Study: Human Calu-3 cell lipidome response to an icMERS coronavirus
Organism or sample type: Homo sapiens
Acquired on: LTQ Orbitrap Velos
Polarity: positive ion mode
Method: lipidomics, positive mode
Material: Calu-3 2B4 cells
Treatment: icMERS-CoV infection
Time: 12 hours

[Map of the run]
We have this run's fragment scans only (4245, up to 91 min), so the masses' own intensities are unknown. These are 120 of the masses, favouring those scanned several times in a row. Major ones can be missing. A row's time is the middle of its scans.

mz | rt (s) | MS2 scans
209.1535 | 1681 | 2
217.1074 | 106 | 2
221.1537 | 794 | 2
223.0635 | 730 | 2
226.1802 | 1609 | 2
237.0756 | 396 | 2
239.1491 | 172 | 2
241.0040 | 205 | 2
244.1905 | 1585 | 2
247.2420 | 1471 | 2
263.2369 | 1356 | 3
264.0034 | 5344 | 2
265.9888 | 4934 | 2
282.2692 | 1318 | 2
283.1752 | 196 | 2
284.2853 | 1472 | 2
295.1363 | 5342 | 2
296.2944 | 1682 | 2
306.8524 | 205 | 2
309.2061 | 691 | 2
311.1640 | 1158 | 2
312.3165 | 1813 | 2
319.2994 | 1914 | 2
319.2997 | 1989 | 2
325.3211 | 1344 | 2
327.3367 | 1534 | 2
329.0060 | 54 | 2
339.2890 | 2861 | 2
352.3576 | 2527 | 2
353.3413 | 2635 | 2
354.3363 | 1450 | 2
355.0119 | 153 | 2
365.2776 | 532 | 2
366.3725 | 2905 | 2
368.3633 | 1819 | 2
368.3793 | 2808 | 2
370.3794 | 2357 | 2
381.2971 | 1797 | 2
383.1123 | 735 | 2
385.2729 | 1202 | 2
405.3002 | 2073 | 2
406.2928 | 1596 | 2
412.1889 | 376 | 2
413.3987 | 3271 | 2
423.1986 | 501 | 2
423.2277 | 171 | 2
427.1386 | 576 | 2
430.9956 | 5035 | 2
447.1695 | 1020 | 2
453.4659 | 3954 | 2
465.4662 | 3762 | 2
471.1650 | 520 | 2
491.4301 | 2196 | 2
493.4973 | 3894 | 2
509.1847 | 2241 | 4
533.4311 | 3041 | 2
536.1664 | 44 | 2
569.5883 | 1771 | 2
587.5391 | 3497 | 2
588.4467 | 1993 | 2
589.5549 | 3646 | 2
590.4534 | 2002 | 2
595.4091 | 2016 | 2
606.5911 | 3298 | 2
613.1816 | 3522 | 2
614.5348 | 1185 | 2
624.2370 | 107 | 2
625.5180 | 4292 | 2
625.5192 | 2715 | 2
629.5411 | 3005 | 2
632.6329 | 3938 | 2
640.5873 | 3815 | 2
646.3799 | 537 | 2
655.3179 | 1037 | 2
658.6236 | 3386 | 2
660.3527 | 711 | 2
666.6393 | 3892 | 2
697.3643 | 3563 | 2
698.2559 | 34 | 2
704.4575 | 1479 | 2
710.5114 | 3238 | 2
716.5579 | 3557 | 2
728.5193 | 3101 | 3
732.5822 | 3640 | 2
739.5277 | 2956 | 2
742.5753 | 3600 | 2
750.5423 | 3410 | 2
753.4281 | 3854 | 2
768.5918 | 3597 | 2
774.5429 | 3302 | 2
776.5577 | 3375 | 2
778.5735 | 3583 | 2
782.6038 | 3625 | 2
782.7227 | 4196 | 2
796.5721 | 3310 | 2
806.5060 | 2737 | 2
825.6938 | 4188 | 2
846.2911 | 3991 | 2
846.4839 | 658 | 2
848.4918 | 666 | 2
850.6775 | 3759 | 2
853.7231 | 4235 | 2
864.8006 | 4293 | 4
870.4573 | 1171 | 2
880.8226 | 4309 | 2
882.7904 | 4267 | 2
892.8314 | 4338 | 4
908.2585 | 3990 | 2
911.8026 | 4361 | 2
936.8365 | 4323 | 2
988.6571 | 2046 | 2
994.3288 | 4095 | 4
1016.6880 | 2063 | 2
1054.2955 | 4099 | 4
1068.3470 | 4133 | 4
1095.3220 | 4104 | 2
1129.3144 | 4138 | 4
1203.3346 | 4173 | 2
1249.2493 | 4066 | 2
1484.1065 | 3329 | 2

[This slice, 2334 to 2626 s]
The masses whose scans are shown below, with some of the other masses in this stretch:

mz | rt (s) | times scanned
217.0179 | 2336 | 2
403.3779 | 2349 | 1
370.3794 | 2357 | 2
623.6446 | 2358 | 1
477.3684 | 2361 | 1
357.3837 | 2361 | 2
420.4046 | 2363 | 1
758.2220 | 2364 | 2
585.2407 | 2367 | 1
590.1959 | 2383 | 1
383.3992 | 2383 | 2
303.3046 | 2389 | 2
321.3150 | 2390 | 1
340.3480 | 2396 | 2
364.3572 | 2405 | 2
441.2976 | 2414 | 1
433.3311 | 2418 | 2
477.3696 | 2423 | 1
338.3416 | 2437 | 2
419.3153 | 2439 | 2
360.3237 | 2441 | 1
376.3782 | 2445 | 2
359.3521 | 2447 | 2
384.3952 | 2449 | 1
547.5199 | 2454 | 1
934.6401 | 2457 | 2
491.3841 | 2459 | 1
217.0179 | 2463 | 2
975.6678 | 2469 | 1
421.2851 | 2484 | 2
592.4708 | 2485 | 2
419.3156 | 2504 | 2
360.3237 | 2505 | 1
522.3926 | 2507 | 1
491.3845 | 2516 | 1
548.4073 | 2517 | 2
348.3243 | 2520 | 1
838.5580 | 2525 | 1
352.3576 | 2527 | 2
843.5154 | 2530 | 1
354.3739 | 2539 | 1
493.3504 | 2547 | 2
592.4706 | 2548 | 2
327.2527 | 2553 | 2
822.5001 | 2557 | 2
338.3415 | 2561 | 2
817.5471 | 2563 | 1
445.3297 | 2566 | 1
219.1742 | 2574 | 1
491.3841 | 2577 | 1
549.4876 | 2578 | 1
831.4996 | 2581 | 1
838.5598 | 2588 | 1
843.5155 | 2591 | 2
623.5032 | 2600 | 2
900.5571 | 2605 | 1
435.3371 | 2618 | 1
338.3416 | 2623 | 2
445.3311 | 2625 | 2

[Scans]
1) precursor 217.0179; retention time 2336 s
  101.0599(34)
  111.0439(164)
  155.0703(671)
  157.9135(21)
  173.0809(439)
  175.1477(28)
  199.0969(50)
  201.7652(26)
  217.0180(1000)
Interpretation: By mass alone: 111.0439 C6H7O2+.

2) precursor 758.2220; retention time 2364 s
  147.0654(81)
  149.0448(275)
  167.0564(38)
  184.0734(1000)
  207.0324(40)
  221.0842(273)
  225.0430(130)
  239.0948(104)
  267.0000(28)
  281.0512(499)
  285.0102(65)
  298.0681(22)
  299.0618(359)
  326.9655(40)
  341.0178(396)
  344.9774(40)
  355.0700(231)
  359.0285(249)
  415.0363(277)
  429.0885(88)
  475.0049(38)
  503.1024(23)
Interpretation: By mass alone: 149.0448 C5H9O5+, 147.0654 C6H11O4+.

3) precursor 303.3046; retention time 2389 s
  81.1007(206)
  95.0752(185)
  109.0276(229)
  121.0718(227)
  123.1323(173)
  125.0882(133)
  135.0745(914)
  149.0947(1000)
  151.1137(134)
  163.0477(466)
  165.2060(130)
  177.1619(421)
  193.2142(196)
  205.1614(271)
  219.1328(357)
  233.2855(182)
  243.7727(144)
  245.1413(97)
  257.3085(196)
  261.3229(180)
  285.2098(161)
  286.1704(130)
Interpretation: Composition C22H39+; not identified further. A better scan would help confirm this. Some main peaks are unassigned, so the spectrum may be mixed.

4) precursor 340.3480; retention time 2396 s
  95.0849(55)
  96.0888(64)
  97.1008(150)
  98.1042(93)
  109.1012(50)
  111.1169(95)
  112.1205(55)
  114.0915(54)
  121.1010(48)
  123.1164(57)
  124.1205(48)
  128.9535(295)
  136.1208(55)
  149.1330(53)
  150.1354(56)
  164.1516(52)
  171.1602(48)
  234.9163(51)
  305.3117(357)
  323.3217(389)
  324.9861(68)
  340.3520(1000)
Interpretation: Neutral losses: NH3 to 323.3217, H2O + NH3 to 305.3117. By mass alone: 123.1164 C9H15+, 121.1010 C9H13+, 114.0915 C6H12NO+, 111.1169 C8H15+, 109.1012 C8H13+, 97.1008 C7H13+.

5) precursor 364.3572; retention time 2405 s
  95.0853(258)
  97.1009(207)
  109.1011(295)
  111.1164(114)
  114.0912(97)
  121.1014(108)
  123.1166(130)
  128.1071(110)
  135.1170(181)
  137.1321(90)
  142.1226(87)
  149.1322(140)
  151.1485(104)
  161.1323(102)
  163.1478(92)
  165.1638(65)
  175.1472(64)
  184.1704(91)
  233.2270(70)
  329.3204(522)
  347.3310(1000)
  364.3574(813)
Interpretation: A weak lead: FA 24:2 amide, C24H45NO, [M+H]+.
Peaks: 364.3574: precursor; 347.3310: C24H43O+ (loss of NH3); 329.3204: C24H41+ (loss of H2O + NH3); 233.2270: C17H29+; 184.1704: C11H22NO+; 165.1638: C12H21+; 163.1478: C12H19+; 161.1323: C12H17+; 151.1485: C11H19+; 149.1322: C11H17+; 142.1226: C8H16NO+; 137.1321: C10H17+; 135.1170: C10H15+; 128.1071: C7H14NO+; 123.1166: C9H15+; 121.1014: C9H13+; 114.0912: C6H12NO+; 111.1164: C8H15+; 109.1011: C8H13+; 97.1009: C7H13+; 95.0853: C7H11+

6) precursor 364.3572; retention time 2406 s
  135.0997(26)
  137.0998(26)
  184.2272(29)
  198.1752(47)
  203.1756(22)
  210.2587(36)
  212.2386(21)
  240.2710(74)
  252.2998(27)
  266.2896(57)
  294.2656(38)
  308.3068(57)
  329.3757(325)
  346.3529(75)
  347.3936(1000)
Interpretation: Composition C24H46NO+; not identified further. A better scan would help confirm this. Some main peaks are unassigned, so the spectrum may be mixed.

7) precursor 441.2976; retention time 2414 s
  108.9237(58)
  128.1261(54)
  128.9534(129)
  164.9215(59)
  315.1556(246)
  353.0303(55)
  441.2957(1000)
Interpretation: Tentative composition C26H42NaO4+.

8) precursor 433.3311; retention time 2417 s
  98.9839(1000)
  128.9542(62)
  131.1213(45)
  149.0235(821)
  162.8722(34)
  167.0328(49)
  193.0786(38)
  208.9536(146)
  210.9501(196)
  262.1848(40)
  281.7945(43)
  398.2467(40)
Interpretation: Tentative composition C27H45O4+. Some main peaks are unassigned, so the spectrum may be mixed.

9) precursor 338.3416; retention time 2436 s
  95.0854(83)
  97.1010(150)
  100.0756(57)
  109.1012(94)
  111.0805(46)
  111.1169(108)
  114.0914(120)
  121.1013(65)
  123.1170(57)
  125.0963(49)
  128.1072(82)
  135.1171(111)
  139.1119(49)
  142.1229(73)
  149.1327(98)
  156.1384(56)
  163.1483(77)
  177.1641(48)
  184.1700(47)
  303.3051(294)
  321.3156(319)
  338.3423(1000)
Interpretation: Lipid FA 22:1 amide (C22H43NO, [M+H]+), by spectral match. Class: fatty acid amide.
Peaks: 338.3423: precursor; 321.3156: C22H41O+ (loss of NH3); 303.3051: C22H39+ (loss of H2O + NH3); 184.1700: C11H22NO+; 177.1641: C13H21+; 163.1483: C12H19+; 156.1384: C9H18NO+; 149.1327: C11H17+; 142.1229: C8H16NO+; 139.1119: C9H15O+; 135.1171: C10H15+; 128.1072: C7H14NO+; 123.1170: C9H15+; 121.1013: C9H13+; 114.0914: C6H12NO+; 111.1169: C8H15+; 109.1012: C8H13+; 97.1010: C7H13+

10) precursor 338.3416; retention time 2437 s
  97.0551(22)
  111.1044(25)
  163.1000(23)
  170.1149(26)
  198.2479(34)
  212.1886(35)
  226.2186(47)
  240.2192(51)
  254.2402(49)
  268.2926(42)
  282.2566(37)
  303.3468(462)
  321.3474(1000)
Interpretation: Composition C22H44NO+; not identified further. A better scan would help confirm this. Some main peaks are unassigned, so the spectrum may be mixed.

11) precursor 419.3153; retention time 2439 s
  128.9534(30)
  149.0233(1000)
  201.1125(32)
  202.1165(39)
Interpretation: Likely formula C26H42O4 ([M+H]+, ion C26H43O4+). Likely class: Benzene and substituted derivatives.
Peaks: 149.0233: C8H5O3+

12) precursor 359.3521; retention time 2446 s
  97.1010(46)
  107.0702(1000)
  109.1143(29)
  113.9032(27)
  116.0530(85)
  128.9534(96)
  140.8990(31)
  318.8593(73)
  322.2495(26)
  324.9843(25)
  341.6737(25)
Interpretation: Candidate ion formulas, none certain: C22H47O3+ 0.50. Top candidate: [M+H]+ of C22H46O3. Assuming C22H47O3+: peaks explained: 107.0702 C4H11O3+, 97.1010 C7H13+.

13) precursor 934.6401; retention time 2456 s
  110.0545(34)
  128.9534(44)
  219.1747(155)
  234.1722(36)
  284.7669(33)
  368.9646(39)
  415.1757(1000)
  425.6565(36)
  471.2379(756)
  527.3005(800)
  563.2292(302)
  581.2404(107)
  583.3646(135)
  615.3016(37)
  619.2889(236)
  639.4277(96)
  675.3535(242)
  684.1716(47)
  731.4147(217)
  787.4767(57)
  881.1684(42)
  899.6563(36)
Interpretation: Tentatively CC(C)(C)c1cc(CCC(=O)OCC(CO)(COC(=O)CCc2cc(C(C)(C)C)c(O)c(C(C)(C)C)c2)COC(=O)CCc2cc(C(C)(C)C)c(O)c(C(C)(C)C)c2)cc(C(C)(C)C)c1O (C56H84O10, [M+NH4]+).
Ranked candidates for C56H84O10 [M+NH4]+: CC(C)(C)c1cc(CCC(=O)OCC(CO)(COC(=O)CCc2cc(C(C)(C)C)c(O)c(C(C)(C)C)c2)COC(=O)CCc2cc(C(C)(C)C)c(O)c(C(C)(C)C)c2)cc(C(C)(C)C)c1O: 0.69; not listed: 0.31
Peaks: 639.4277: C39H59O7+; 583.3646: C35H51O7+; 581.2404: C32H37O10+; 527.3005: C31H43O7+; 471.2379: C27H35O7+; 415.1757: C23H27O7+; 219.1747: C15H23O+

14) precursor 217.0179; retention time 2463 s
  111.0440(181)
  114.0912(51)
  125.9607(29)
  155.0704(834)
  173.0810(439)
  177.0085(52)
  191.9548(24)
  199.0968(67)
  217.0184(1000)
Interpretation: By mass alone: 111.0440 C6H7O2+.

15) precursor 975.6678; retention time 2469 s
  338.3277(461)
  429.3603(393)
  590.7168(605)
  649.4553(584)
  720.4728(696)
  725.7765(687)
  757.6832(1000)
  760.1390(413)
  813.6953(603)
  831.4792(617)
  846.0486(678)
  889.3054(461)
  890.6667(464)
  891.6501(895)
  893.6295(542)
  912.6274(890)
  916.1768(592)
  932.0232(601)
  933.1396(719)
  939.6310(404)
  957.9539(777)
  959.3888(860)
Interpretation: Tentative composition C58H91N2O10+. This ion alone may not settle the call.

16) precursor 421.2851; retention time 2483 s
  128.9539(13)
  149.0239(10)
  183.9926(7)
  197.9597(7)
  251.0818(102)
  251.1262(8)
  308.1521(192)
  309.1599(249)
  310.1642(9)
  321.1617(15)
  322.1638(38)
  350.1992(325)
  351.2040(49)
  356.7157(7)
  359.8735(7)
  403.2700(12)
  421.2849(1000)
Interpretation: Likely formula C27H36N2O2 ([M+H]+, ion C27H37N2O2+). Likely class: Anthracenes.
Ranked candidates for C27H36N2O2 [M+H]+: CCCCCCCCNc1ccc(NCCCCC)c2c1C(=O)c1ccccc1C2=O (in silico): 0.14; 1-(2-ethylhexylamino)-4-(pentylamino)anthracene-9,10-dione, CCCCCNc1ccc(NCC(CC)CCCC)c2c1C(=O)c1ccccc1C2=O: 0.06; CCCCC(CC)CNc1ccc(NCCC(C)C)c2c1C(=O)c1ccccc1C2=O: 0.04; not listed: 0.76
Peaks: 421.2849: precursor; 350.1992: C22H26N2O2+•; 309.1599: C19H21N2O2+; 308.1521: C19H20N2O2+•; 251.0818: C15H11N2O2+

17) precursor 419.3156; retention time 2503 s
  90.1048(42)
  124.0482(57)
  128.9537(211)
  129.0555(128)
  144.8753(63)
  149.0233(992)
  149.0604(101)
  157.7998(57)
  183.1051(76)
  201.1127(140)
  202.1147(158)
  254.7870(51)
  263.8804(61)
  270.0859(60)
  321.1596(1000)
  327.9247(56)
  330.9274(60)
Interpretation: Composition C26H43O4+; not identified further.

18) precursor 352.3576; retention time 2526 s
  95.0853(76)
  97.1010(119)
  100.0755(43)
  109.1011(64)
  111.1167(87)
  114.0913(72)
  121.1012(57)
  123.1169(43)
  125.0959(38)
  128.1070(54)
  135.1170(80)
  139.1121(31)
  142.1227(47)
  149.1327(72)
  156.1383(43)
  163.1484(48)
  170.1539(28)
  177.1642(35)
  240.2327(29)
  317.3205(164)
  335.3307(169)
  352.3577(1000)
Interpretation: Likely formula C23H45NO ([M+H]+, ion C23H46NO+). Likely class: Fatty Acyls.
Peaks: 352.3577: precursor; 335.3307: C23H43O+ (loss of NH3); 317.3205: C23H41+ (loss of H2O + NH3); 240.2327: C15H30NO+; 177.1642: C13H21+; 170.1539: C10H20NO+; 163.1484: C12H19+; 156.1383: C9H18NO+; 149.1327: C11H17+; 142.1227: C8H16NO+; 139.1121: C9H15O+; 135.1170: C10H15+; 128.1070: C7H14NO+; 125.0959: C8H13O+; 123.1169: C9H15+; 121.1012: C9H13+; 114.0913: C6H12NO+; 111.1167: C8H15+; 109.1011: C8H13+; 100.0755: C5H10NO+; 97.1010: C7H13+; 95.0853: C7H11+

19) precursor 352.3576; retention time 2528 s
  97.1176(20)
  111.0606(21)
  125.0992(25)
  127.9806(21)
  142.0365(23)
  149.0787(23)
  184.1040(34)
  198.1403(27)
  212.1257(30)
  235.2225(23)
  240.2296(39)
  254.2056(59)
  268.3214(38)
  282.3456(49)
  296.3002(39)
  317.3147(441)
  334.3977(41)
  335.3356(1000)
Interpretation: Composition C23H46NO+; not identified further. A better scan would help confirm this.

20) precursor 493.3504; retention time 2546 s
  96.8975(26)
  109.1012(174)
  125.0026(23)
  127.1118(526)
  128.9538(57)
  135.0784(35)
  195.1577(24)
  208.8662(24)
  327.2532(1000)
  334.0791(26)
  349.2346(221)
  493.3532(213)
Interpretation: Tentative composition C27H50NaO6+.
Peaks: 493.3532: precursor; 349.2346: C19H34NaO4+; 327.2532: C19H35O4+; 127.1118: C8H15O+; 109.1012: C8H13+

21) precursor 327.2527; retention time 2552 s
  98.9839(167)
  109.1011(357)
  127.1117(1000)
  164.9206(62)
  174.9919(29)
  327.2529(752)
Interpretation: Tentative composition C19H35O4+. This spectrum alone may not be enough to confirm it.
Peaks: 327.2529: precursor; 127.1117: C8H15O+; 109.1011: C8H13+

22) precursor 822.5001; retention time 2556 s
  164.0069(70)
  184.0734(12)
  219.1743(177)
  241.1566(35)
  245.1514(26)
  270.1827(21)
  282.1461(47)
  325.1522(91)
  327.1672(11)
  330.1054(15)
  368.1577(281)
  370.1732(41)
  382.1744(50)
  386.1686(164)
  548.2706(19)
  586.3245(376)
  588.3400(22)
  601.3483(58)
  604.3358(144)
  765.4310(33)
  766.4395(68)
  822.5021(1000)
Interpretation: Likely formula C48H69N3O7 ([M+Na]+, ion C48H69N3NaO7+).
Ranked candidates for C48H69N3O7 [M+Na]+: CC(C)(C)c1cc(Cn2c(=O)n(Cc3cc(C(C)(C)C)c(O)c(C(C)(C)C)c3)c(=O)n(Cc3cc(C(C)(C)C)c(O)c(C(C)(C)CO)c3)c2=O)cc(C(C)(C)C)c1O (in silico): 0.07; CC(C)(C)c1cc(Cn2c(=O)n(Cc3cc(C(C)(C)C)c(O)c(C(C)(C)C)c3)c(=O)n(C(O)c3cc(C(C)(C)C)c(O)c(C(C)(C)C)c3)c2=O)cc(C(C)(C)C)c1O (in silico): 0.04; CC(C)(C)c1cc(Cn2c(=O)n(Cc3cc(C(C)(C)C)c(O)c(C(C)(C)C)c3)c(=O)n(Cc3cc(C(C)(C)C)c(O)c(C(C)(C)C)c3O)c2=O)cc(C(C)(C)C)c1O (in silico): 0.04; not listed: 0.85
Peaks: 822.5021: precursor; 766.4395: C44H61N3NaO7+ (loss of C4H8); 588.3400: C33H47N3NaO5+; 586.3245: C33H45N3NaO5+; 386.1686: C18H25N3NaO5+; 382.1744: C19H25N3NaO4+; 370.1732: C18H25N3NaO4+; 368.1577: C18H23N3NaO4+; 325.1522: C17H22N2NaO3+; 270.1827: C16H25NNaO+; 245.1514: C14H22NaO2+; 241.1566: C15H22NaO+; 219.1743: C15H23O+; 164.0069: C4H3N3NaO3+

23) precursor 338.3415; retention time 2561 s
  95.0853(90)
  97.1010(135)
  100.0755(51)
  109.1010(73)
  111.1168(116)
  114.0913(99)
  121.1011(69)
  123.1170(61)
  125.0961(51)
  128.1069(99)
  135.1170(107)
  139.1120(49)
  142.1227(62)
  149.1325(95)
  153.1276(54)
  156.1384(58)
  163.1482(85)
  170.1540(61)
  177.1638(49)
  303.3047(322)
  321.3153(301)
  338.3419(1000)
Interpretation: FA 22:1 amide, C22H43NO, [M+H]+ (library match). Compound class: fatty acid amide.
Peaks: 338.3419: precursor; 321.3153: C22H41O+ (loss of NH3); 303.3047: C22H39+ (loss of H2O + NH3); 177.1638: C13H21+; 170.1540: C10H20NO+; 163.1482: C12H19+; 156.1384: C9H18NO+; 153.1276: C10H17O+; 149.1325: C11H17+; 142.1227: C8H16NO+; 139.1120: C9H15O+; 135.1170: C10H15+; 128.1069: C7H14NO+; 123.1170: C9H15+; 121.1011: C9H13+; 114.0913: C6H12NO+; 111.1168: C8H15+; 109.1010: C8H13+; 97.1010: C7H13+

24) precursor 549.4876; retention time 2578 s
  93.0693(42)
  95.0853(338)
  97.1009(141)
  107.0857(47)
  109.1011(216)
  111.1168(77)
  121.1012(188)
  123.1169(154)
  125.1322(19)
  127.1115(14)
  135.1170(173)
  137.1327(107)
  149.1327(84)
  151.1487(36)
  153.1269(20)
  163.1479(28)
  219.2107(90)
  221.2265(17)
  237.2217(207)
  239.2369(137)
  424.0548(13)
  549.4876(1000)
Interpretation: Composition C35H65O4+; not identified further. Likely class: Glycerolipids.
Peaks: 549.4876: precursor; 239.2369: C16H31O+; 237.2217: C16H29O+; 221.2265: C16H29+; 219.2107: C16H27+; 163.1479: C12H19+; 153.1269: C10H17O+; 151.1487: C11H19+; 149.1327: C11H17+; 137.1327: C10H17+; 135.1170: C10H15+; 127.1115: C8H15O+; 125.1322: C9H17+; 123.1169: C9H15+; 121.1012: C9H13+; 111.1168: C8H15+; 109.1011: C8H13+; 107.0857: C8H11+; 97.1009: C7H13+; 95.0853: C7H11+; 93.0693: C7H9+

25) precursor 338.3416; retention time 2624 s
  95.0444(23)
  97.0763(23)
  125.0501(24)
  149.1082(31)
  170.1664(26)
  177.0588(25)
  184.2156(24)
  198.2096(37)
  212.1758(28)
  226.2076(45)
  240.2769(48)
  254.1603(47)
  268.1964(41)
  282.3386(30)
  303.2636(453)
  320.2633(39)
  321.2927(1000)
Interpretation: Composition C22H44NO+; not identified further. A better scan would help confirm this. Some main peaks are unassigned, so the spectrum may be mixed.

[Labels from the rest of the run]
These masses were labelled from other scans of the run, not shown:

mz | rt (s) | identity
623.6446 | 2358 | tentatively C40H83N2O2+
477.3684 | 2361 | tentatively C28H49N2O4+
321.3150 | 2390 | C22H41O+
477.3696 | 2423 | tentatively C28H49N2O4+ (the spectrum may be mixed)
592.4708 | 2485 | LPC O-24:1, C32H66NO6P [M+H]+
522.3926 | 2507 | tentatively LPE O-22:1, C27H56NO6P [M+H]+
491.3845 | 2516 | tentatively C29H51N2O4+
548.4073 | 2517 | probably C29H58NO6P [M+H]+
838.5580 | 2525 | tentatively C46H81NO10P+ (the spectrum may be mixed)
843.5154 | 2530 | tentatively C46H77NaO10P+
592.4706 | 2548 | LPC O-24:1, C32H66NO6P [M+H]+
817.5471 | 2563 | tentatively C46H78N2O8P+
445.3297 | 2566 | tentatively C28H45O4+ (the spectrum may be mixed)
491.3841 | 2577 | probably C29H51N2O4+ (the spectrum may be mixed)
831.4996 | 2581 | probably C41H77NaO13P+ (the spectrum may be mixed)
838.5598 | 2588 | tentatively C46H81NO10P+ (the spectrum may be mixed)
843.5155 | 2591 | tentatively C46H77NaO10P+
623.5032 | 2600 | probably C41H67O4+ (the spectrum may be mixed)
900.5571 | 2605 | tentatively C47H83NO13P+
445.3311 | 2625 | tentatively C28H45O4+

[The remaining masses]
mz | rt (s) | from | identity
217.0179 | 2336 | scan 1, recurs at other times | no label (perhaps background, or a peak's tail)
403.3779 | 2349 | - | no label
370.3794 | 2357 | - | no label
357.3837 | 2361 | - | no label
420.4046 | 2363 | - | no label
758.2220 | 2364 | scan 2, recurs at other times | no label (perhaps background, or a peak's tail)
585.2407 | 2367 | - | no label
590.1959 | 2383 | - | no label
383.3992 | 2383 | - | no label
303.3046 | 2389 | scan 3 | probably C22H39+ (the spectrum may be mixed)
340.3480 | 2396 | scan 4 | no label
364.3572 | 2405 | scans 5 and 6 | tentatively FA 24:2 amide, C24H45NO [M+H]+, usually a lab contaminant
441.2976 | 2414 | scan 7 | tentatively C26H42NaO4+
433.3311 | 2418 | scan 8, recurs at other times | tentatively C27H45O4+ (the spectrum may be mixed) (perhaps background, or a peak's tail)
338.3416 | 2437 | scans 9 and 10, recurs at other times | putatively FA 22:1 amide, C22H43NO [M+H]+, usually a lab contaminant (perhaps background, or a peak's tail)
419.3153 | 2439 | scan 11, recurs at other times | probably C26H42O4 [M+H]+ (perhaps background, or a peak's tail)
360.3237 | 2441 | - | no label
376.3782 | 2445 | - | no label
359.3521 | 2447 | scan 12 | no label
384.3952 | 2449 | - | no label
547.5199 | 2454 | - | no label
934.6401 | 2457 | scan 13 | tentatively CC(C)(C)c1cc(CCC(=O)OCC(CO)(COC(=O)CCc2cc(C(C)(C)C)c(O)c(C(C)(C)C)c2)COC(=O)CCc2cc(C(C)(C)C)c(O)c(C(C)(C)C)c2)cc(C(C)(C)C)c1O, C56H84O10 [M+NH4]+, usually a lab contaminant
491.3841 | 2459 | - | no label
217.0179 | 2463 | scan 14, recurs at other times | no label (perhaps background, or a peak's tail)
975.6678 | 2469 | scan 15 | tentatively C58H91N2O10+
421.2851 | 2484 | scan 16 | probably C27H36N2O2 [M+H]+
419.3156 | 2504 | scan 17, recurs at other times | probably C26H43O4+ (perhaps background, or a peak's tail)
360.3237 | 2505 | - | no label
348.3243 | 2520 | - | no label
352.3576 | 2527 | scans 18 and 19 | probably C23H45NO [M+H]+
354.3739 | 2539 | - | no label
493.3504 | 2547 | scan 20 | tentatively C27H50NaO6+
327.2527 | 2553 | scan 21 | tentatively C19H35O4+
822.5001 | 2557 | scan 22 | probably C48H69N3O7 [M+Na]+
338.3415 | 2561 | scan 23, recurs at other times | putatively FA 22:1 amide, C22H43NO [M+H]+, usually a lab contaminant (perhaps background, or a peak's tail)
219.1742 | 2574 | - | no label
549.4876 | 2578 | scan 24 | C35H65O4+
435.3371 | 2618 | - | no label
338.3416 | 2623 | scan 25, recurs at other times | probably C22H44NO+ (the spectrum may be mixed) (perhaps background, or a peak's tail)